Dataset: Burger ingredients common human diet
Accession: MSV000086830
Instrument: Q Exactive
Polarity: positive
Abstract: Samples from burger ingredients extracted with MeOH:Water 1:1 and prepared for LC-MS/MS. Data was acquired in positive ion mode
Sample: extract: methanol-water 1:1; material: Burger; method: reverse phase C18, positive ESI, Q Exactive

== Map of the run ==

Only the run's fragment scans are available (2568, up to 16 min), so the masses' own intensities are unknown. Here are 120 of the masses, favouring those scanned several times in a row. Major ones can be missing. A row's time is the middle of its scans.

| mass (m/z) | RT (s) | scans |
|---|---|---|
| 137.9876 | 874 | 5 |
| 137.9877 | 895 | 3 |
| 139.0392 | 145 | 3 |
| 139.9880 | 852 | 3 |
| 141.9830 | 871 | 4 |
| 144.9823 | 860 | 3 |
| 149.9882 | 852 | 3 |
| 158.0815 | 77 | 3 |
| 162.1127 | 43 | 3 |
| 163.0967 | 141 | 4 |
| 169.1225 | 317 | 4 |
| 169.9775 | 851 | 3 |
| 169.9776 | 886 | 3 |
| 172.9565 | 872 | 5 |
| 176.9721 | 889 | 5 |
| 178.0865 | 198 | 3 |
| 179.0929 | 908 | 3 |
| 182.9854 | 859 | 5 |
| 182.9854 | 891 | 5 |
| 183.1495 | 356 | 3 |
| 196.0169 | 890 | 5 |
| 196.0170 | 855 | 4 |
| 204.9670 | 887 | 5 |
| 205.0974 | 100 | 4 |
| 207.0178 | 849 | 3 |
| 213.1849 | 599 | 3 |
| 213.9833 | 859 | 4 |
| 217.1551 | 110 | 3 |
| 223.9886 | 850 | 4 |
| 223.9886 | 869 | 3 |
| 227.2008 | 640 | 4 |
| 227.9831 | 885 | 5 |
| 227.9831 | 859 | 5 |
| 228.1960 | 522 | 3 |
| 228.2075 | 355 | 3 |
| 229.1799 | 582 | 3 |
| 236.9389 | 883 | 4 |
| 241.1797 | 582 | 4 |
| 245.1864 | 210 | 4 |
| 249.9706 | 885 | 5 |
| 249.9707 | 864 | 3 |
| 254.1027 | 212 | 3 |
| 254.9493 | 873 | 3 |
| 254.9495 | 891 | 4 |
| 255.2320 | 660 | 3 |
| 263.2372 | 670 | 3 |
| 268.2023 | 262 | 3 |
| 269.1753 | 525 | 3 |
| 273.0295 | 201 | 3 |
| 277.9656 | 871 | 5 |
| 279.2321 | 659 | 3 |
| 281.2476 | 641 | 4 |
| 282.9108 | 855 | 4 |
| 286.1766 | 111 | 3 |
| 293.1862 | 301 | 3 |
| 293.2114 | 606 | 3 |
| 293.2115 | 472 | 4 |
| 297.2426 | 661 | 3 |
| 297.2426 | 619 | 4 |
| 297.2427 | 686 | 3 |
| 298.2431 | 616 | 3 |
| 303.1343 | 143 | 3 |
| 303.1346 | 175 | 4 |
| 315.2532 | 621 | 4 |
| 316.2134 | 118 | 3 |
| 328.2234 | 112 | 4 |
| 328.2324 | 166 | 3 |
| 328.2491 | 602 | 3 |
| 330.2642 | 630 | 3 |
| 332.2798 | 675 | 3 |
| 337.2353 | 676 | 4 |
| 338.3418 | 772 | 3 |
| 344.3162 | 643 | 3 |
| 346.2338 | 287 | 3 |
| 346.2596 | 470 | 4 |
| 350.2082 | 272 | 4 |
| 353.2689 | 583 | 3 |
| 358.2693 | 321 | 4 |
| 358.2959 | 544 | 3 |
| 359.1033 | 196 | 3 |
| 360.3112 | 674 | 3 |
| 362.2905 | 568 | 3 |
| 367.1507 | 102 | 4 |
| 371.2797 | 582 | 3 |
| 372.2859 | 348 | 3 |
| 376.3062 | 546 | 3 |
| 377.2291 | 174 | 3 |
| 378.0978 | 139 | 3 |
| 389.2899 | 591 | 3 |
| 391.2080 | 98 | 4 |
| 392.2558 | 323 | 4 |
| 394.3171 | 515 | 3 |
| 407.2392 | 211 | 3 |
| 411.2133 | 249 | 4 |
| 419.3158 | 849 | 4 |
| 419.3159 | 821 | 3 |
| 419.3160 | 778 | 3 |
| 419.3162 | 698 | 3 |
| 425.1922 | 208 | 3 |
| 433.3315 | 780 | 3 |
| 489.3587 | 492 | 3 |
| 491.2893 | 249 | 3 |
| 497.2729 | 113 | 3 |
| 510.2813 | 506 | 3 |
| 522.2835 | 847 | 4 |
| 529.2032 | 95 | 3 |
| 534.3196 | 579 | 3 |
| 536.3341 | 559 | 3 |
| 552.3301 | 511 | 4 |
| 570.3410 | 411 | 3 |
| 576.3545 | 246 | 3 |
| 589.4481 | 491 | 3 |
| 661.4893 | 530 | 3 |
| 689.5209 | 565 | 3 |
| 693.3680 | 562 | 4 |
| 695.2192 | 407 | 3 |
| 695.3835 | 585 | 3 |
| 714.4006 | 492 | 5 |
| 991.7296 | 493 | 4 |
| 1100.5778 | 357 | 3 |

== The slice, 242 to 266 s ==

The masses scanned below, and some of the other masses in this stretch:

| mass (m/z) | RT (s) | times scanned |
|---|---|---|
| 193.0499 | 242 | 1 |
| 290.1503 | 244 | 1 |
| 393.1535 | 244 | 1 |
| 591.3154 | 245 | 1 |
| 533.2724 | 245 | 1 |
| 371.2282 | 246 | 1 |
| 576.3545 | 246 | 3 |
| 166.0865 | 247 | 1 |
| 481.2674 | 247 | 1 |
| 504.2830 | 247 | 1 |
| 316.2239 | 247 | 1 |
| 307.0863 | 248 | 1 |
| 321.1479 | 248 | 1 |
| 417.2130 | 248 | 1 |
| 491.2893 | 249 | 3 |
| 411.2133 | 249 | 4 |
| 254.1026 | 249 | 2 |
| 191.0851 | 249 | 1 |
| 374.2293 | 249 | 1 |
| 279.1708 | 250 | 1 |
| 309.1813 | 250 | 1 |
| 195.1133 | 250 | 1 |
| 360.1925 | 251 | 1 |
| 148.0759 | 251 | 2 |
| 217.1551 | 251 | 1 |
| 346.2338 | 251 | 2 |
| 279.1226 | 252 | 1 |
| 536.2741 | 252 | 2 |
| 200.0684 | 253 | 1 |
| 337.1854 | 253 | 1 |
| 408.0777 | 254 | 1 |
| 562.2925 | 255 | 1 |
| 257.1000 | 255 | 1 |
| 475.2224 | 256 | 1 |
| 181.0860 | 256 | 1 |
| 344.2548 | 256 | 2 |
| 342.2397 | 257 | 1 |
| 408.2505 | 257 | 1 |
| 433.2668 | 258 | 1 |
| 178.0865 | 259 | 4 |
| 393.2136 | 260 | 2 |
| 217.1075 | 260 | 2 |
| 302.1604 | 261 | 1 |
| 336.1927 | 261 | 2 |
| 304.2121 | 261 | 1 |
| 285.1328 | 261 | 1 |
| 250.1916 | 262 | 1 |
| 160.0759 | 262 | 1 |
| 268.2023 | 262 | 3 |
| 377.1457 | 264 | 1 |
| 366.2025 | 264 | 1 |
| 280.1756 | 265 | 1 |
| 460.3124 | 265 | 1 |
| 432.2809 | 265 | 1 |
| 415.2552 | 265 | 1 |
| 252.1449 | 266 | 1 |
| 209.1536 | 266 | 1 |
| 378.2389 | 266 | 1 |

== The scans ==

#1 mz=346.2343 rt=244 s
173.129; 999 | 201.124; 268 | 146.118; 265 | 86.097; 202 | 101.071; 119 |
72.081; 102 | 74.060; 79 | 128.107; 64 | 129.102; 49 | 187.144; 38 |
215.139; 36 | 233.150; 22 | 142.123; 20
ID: Likely formula C16H31N3O5 ([M+H]+, ion C16H32N3O5+). Confidence 0.95.

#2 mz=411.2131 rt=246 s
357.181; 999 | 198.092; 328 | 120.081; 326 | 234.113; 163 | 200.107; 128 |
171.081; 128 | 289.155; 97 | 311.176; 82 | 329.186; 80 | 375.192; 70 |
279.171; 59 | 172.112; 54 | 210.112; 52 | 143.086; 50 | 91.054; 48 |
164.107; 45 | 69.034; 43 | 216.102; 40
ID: Precursor loses 3 H2O to 357.181. Likely formula C20H30N2O7 ([M+H]+, ion C20H31N2O7+). Confidence 0.78.

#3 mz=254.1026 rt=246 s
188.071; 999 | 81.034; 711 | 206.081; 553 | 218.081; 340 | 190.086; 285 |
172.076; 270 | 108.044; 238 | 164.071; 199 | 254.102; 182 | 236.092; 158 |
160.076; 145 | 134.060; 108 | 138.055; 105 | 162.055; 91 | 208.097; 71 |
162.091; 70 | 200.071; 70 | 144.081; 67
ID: Assigned ions: 218.081 C12H12NO3+, 206.081 C11H12NO3+, 190.086 C11H12NO2+, 188.071 C11H10NO2+, 172.076 C11H10NO+, 81.034 C5H5O+. Likely formula C12H15NO5 ([M+H]+, ion C12H16NO5+). Confidence 0.71.
Structure candidates for C12H15NO5 [M+H]+, most likely first: O=Cc1ccc2n1CC1(CC(O)C(CO)O1)OC2, p=0.27; O=Cc1ccc2n1CC1(CC(O)C(O)CO1)OC2, p=0.15; O=Cc1ccc2n1CC1(CC2)OC(O)C(CO)O1, p=0.05; something else, p=0.53

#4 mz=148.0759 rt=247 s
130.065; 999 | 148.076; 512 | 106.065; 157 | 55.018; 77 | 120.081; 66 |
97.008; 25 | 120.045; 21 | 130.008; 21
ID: Composition C9H10NO+; not identified further. Confidence 1.00.

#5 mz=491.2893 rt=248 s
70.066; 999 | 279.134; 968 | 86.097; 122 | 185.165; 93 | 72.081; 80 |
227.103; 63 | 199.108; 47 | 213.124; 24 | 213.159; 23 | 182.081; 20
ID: Likely formula C25H38N4O6 ([M+H]+, ion C25H39N4O6+). Confidence 0.99.
Structure candidates for C25H38N4O6 [M+H]+, most likely first: CCC(C)C(N)C(=O)NC(C(=O)N1CCCC1C(=O)NC(Cc1ccc(O)cc1)C(=O)O)C(C)C (in silico), p=0.08; CCC(C)C(NC(=O)C(N)C(C)C)C(=O)N1CCCC1C(=O)NC(Cc1ccc(O)cc1)C(=O)O (in silico), p=0.03; something else, p=0.89

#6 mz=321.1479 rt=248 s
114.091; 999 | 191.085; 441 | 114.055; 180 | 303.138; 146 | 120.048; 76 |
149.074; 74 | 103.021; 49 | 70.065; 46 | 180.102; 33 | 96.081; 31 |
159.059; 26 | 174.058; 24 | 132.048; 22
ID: Fragments: 303.138 C13H23N2O4S+, 191.085 C7H15N2O2S+, 149.074 C5H13N2OS+, 120.048 C4H10NOS+, 114.091 C6H12NO+, 114.055 C5H8NO2+. Likely formula C13H24N2O5S ([M+H]+, ion C13H25N2O5S+). Confidence 0.80.

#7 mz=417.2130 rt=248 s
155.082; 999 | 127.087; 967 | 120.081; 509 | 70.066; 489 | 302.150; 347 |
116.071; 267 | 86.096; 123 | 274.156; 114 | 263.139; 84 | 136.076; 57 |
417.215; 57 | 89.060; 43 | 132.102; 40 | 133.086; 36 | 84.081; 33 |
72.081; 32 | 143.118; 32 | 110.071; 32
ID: Likely formula C21H28N4O5 ([M+H]+, ion C21H29N4O5+). Confidence 0.99.
Structure candidates for C21H28N4O5 [M+H]+, most likely first: NCC(=O)N1CCCC1C(=O)NC(Cc1ccccc1)C(=O)N1CCCC1C(=O)O (in silico), p=0.21; something else, p=0.79

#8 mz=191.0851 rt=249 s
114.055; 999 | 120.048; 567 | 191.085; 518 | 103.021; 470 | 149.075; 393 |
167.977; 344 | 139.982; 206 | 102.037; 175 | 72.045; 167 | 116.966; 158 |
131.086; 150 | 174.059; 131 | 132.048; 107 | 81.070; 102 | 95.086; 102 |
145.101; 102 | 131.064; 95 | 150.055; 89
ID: Precursor loses NH3 to 174.059, C2H2O to 149.075. Likely formula C7H14N2O2S ([M+H]+, ion C7H15N2O2S+). Confidence 0.84. Class: Carboxylic acids and derivatives.
Structure candidates for C7H14N2O2S [M+H]+, most likely first: S-[2-(3-aminopropanoylamino)ethyl] ethanethioate, CC(=O)SCCNC(=O)CCN, p=0.38; CC(=O)NCCC(=O)SCCN (in silico), p=0.04; something else, p=0.58

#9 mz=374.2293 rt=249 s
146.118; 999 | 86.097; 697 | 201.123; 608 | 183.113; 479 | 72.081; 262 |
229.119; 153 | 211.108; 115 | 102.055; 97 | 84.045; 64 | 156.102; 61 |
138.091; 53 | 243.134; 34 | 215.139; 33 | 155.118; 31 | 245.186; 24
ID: Fragment formulas: 146.118 C7H16NO2+, 86.097 C5H12N+. Likely formula C17H31N3O6 ([M+H]+, ion C17H32N3O6+). Confidence 1.00.

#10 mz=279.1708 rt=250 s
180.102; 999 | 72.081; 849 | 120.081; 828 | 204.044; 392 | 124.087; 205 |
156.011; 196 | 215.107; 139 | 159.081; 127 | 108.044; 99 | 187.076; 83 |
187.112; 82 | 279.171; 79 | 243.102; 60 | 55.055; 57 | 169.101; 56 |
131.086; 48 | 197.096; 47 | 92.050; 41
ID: Assigned product ions: 180.102 C10H14NO2+, 120.081 C8H10N+, 72.081 C4H10N+. Tentatively COC(=O)C(Cc1ccccc1)NC(=O)C(N)C(C)C or a related isomer (C15H22N2O3, [M+H]+). Confidence 0.55.

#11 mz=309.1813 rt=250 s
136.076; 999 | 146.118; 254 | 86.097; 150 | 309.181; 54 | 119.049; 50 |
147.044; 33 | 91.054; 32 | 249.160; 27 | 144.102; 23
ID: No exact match. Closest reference: H-Tyr-Leu-OH, CC(C)CC(NC(=O)C(N)Cc1ccc(O)cc1)C(=O)O ([M+H]+ 295.1652), shifted by +14.0157 (+CH2). Likely C16H24N2O4, observed as [M+H]+. Reads as one more CH2 (methylated form or homolog). The formula is firmer than the structure.

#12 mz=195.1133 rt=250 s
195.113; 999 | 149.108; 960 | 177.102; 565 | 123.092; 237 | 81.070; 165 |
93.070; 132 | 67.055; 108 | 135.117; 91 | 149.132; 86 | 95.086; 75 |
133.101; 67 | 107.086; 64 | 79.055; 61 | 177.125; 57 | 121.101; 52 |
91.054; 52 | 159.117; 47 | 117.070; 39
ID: Fragments: 177.102 C10H13N2O+, 149.108 C9H13N2+. Composition C10H15N2O2+; not identified further. Confidence 0.97.

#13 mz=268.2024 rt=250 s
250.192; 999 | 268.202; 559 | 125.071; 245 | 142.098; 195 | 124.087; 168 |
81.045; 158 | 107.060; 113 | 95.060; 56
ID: Precursor loses H2O to 250.192. Tentatively CCCCCCCC(=O)NC(CO)Cc1cnc[nH]1 (C14H25N3O2, [M+H]+). Confidence 0.63.
Structure candidates for C14H25N3O2 [M+H]+, most likely first: CCCCCCCC(=O)NC(CO)Cc1cnc[nH]1, p=0.63; something else, p=0.37

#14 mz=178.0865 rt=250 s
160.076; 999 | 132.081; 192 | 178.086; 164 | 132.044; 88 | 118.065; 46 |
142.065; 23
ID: Likely formula C10H11NO2 ([M+H]+, ion C10H12NO2+). Confidence 0.90.
Structure candidates for C10H11NO2 [M+H]+, most likely first: 3-(2-hydroxyethyl)-1,3-dihydroindol-2-one, O=C1Nc2ccccc2C1CCO, p=0.09; 3-hydroxy-1,3,4,5-tetrahydro-1-benzazepin-2-one, O=C1Nc2ccccc2CCC1O, p=0.08; 3a-Hydroxyfuroindoline, OC12CCOC1Nc1ccccc12, p=0.04; CC1c2ccccc2NC(=O)C1O (in silico), p=0.03; something else, p=0.76

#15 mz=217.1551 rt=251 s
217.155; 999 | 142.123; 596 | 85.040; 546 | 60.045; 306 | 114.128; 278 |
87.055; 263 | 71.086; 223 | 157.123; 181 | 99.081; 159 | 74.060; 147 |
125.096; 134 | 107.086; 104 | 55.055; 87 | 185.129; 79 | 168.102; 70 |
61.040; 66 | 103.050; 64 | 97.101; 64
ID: Assigned ions: 142.123 C8H16NO+, 114.128 C7H16N+, 87.055 C3H7N2O+, 85.040 C3H5N2O+, 71.086 C5H11+, 60.045 C2H6NO+. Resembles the [M+NH4]+ spectrum of prima-1 (O=C1C2CCN(CC2)C1(CO)CO, m/z 203.1390); the precursor differs by +CH2. Ion C10H21N2O3+, neutral C10H17NO3. Probably one more CH2 (methylated form or homolog); the site is not known. The link is tentative.

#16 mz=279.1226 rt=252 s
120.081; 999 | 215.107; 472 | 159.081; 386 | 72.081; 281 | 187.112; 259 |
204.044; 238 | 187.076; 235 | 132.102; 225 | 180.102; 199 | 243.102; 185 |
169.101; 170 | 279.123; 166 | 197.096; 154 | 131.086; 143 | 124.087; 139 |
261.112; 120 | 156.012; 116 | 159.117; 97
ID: Precursor loses H2O to 261.112, 2 H2O to 243.102, CH2O2 + H2O to 215.107. Small ions: 169.101 C13H13+, 132.102 C6H14NO2+, 131.086 C10H11+, 120.081 C8H10N+, 72.081 C4H10N+. Often a marker: 120.081 (phenylalanine immonium); isomers are possible. Formula: undetermined. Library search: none.

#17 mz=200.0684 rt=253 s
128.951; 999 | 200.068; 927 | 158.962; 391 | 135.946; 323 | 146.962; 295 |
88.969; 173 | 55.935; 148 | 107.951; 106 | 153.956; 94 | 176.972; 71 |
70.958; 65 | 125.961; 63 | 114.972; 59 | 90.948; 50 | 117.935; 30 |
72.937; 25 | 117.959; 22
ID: Composition C10H11NNaO2+; not identified further. Another ion of the same compound would help confirm this. Some main peaks are unassigned, so the spectrum may be mixed.

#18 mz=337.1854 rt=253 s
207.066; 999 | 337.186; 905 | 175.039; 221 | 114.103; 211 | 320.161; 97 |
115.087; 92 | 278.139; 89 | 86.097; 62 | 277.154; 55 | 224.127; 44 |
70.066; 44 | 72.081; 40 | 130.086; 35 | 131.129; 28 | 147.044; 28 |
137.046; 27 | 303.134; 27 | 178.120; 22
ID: Peaks explained: 207.066 C11H11O4+, 175.039 C10H7O3+, 114.103 C5H12N3+. Tentatively Sinapoylagmatine, COc1cc(C=CC(=O)NCCCCN=C(N)N)cc(OC)c1O (C16H24N4O4, [M+H]+). Confidence 0.61.
Structure candidates for C16H24N4O4 [M+H]+, most likely first: Sinapoylagmatine, COc1cc(C=CC(=O)NCCCCN=C(N)N)cc(OC)c1O, p=0.61; something else, p=0.39

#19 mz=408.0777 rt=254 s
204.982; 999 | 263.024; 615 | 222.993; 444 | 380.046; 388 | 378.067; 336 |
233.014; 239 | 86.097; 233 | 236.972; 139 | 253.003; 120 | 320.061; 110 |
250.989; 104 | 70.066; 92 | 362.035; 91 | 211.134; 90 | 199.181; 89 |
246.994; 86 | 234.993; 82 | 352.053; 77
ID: Precursor loses C2H4 to 380.046, CH2O to 378.067. Tentative formulas, best first: C14H18NO13+ 0.88; C18H19ClN3O4S+ 0.09. If C14H18NO13+: assigned ions: 380.046 C12H14NO13+, 378.067 C13H16NO12+, 86.097 C5H12N+. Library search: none.

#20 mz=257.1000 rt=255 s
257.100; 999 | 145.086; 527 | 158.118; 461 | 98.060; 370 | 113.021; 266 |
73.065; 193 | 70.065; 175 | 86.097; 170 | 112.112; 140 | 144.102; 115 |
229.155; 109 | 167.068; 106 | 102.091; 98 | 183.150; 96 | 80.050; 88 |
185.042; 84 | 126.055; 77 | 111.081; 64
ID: Small ions: 145.086 C7H13O3+, 98.060 C5H8NO+, 86.097 C5H12N+, 73.065 C4H9O+, 70.065 C4H8N+. Often a marker: 86.097 (leucine or isoleucine immonium), 70.065 (proline immonium); isomers are possible. Formula: undetermined. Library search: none.

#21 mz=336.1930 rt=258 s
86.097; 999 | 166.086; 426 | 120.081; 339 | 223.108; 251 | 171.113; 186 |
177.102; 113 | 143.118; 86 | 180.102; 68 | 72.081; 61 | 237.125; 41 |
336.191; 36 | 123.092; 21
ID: Fragment formulas: 166.086 C9H12NO2+, 120.081 C8H10N+, 86.097 C5H12N+. Tentatively Ile-Gly-Phe, CCC(C)C(N)C(=O)NCC(=O)NC(Cc1ccccc1)C(=O)O or a related isomer (C17H25N3O4, [M+H]+). Confidence 0.60.

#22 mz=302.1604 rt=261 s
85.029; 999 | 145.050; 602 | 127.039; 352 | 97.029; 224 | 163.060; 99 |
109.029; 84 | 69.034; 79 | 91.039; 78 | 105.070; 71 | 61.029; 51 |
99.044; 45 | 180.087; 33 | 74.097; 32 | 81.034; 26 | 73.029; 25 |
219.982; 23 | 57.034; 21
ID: Level 2: Phenylethyl 2-Glucoside | C14H20O6 | [M+NH4]+ | OCC1OC(OCCc2ccccc2)C(O)C(O)C1O A positional isomer or stereoisomer could give the same spectrum.

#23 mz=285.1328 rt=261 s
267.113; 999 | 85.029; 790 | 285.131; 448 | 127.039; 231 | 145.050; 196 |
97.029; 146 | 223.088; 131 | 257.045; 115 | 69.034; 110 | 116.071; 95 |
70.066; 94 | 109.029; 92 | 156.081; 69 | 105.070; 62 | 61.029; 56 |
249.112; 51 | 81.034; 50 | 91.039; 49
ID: Appears at about the same time as scan 22, and together they fit one molecule, C14H20O6, as [M+NH4]+ there and [M+H]+ here. That would make the ion C14H21O6+.
Structure candidates for C14H20O6 [M+H]+, most likely first: Phenylethyl 2-Glucoside, OCC1OC(OCCc2ccccc2)C(O)C(O)C1O, p=0.23; something else, p=0.77

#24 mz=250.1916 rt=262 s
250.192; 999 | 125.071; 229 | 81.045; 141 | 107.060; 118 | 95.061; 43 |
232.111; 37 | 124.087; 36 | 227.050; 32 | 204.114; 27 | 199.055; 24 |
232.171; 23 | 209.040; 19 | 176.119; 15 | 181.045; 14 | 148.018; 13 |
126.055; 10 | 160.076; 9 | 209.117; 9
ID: Comes out with scan 13, and the two masses fit one molecule, C14H25N3O2, as [M+H]+ there and [M+H-H2O]+ here. So this ion is probably C14H24N3O+.

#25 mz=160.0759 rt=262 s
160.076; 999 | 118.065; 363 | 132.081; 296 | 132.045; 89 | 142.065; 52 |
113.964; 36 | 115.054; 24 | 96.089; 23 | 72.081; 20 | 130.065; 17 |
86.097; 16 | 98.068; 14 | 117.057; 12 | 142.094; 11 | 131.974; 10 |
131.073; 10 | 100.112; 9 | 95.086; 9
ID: Appears at about the same time as scan 14, and the two masses fit one molecule, C10H11NO2, as [M+H]+ there and [M+H-H2O]+ here. The ion is then C10H10NO+.

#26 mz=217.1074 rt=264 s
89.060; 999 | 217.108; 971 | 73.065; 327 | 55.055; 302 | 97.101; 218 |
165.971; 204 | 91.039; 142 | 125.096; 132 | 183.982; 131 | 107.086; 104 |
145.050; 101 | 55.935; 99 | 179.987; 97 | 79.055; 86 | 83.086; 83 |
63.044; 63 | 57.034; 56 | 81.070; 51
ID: Precursor loses C6H10O5 to 55.055. Tentative composition C10H17O5+. The call may need more than this one scan. Confidence 0.76.
Structure candidates, most likely first: Lactone G (AA-DEG), O=C1CCCCC(=O)OCCOCCO1 as [M+H]+, p=0.23; bis(2-hydroxyethyl) hexanedioate, O=C(CCCCC(=O)OCCO)OCCO as [M+H-H2O]+, p=0.07; 6-[2-(2-hydroxyethoxy)ethoxy]-6-oxohexanoic acid, O=C(O)CCCCC(=O)OCCOCCO as [M+H-H2O]+, p=0.03; something else, p=0.67

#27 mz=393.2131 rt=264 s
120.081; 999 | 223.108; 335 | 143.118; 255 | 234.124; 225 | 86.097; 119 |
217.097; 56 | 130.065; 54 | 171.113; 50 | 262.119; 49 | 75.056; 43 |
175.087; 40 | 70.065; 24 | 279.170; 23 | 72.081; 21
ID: Fragment formulas: 234.124 C12H16N3O2+, 223.108 C11H15N2O3+, 143.118 C7H15N2O+, 120.081 C8H10N+. Likely formula C19H28N4O5 ([M+H]+, ion C19H29N4O5+). Confidence 0.98.

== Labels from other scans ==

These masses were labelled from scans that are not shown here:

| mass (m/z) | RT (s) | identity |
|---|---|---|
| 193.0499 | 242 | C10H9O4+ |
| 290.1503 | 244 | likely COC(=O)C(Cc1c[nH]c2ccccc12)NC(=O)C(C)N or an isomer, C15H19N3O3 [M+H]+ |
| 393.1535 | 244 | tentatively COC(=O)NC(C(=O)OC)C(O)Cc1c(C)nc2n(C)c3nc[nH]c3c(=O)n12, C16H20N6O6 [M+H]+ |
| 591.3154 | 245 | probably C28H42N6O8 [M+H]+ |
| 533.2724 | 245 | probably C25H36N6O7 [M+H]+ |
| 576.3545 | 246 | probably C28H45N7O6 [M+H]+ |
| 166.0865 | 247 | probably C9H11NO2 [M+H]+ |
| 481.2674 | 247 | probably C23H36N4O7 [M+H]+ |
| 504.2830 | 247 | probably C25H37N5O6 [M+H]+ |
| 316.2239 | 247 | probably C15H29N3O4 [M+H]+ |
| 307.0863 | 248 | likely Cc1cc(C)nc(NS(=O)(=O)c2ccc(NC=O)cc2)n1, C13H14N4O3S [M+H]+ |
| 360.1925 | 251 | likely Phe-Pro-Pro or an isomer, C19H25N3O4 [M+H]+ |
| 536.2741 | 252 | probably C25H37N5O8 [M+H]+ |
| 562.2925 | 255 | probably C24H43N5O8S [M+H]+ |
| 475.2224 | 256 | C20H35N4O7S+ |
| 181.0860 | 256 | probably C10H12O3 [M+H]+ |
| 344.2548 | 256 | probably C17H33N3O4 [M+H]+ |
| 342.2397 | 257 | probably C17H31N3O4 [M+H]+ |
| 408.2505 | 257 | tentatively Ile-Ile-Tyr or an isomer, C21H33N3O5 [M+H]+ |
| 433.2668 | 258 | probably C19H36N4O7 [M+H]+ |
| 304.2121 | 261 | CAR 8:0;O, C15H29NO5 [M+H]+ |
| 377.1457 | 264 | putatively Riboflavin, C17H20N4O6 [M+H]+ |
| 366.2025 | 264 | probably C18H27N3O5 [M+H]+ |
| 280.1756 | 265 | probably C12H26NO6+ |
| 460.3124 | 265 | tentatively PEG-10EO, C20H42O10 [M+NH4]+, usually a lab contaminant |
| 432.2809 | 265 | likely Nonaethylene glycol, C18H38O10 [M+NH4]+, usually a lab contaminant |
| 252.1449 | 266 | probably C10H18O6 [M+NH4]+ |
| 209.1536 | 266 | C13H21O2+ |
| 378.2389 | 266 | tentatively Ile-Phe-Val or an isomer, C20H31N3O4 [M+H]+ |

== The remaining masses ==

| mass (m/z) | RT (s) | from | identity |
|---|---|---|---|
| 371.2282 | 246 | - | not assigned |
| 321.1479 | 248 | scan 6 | probably C13H24N2O5S [M+H]+ |
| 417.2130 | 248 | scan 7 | probably C21H28N4O5 [M+H]+ |
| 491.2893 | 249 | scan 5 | probably C25H38N4O6 [M+H]+ |
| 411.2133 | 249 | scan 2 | probably C20H30N2O7 [M+H]+ |
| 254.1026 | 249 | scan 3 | probably C12H15NO5 [M+H]+ |
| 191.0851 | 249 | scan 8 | probably C7H14N2O2S [M+H]+ |
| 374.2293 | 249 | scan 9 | probably C17H31N3O6 [M+H]+ |
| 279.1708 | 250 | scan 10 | tentatively COC(=O)C(Cc1ccccc1)NC(=O)C(N)C(C)C or an isomer, C15H22N2O3 [M+H]+ |
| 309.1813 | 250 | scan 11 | probably C16H24N2O4 [M+H]+ |
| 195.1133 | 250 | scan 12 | C10H15N2O2+ |
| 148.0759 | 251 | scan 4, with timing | probably [M+H-H2O]+ of the molecule that gives 166.0865 (C9H11NO2) |
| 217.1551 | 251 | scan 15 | probably C10H17NO3 [M+NH4]+ |
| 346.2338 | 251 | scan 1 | probably C16H31N3O5 [M+H]+ |
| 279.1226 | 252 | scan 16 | not assigned |
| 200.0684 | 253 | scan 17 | probably C10H11NNaO2+ (the spectrum may be mixed) |
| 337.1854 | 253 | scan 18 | tentatively Sinapoylagmatine, C16H24N4O4 [M+H]+ |
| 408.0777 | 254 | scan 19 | not assigned |
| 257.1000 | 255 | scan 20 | not assigned |
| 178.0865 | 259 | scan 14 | probably C10H11NO2 [M+H]+ |
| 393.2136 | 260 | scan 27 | probably C19H28N4O5 [M+H]+ |
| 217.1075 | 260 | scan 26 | tentatively C10H17O5+ |
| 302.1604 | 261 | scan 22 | putatively Phenylethyl 2-Glucoside or an isomer, C14H20O6 [M+NH4]+ |
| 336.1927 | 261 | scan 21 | tentatively Ile-Gly-Phe or an isomer, C17H25N3O4 [M+H]+ |
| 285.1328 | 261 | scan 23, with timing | probably [M+H]+ of the molecule that gives 302.1604 (putatively Phenylethyl 2-Glucoside or an isomer) |
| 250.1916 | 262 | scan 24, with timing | probably [M+H-H2O]+ of the molecule that gives 268.2023 (tentatively CCCCCCCC(=O)NC(CO)Cc1cnc[nH]1) |
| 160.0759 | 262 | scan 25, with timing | probably [M+H-H2O]+ of the molecule that gives 178.0865 (C10H11NO2) |
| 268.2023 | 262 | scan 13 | tentatively CCCCCCCC(=O)NC(CO)Cc1cnc[nH]1, C14H25N3O2 [M+H]+ |
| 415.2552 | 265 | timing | probably [M+H]+ of the molecule that gives 432.2809 (likely Nonaethylene glycol), usually a lab contaminant |

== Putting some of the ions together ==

- At 247 s, 2 masses probably come from one molecule, C9H11NO2: 166.0865 [M+H]+ and 148.0759 [M+H-H2O]+.
- At 259 s, 2 masses probably come from one molecule, C10H11NO2: 178.0865 [M+H]+ and 160.0759 [M+H-H2O]+.
- At 261 s, 2 masses probably come from one molecule, putatively Phenylethyl 2-Glucoside or an isomer (C14H20O6): 302.1604 [M+NH4]+ and 285.1328 [M+H]+.
- At 262 s, 2 masses probably come from one molecule, tentatively CCCCCCCC(=O)NC(CO)Cc1cnc[nH]1 (C14H25N3O2): 268.2023 [M+H]+ and 250.1916 [M+H-H2O]+.
- At 265 s, 2 masses probably come from one molecule, likely Nonaethylene glycol (C18H38O10), usually a lab contaminant: 432.2809 [M+NH4]+ and 415.2552 [M+H]+.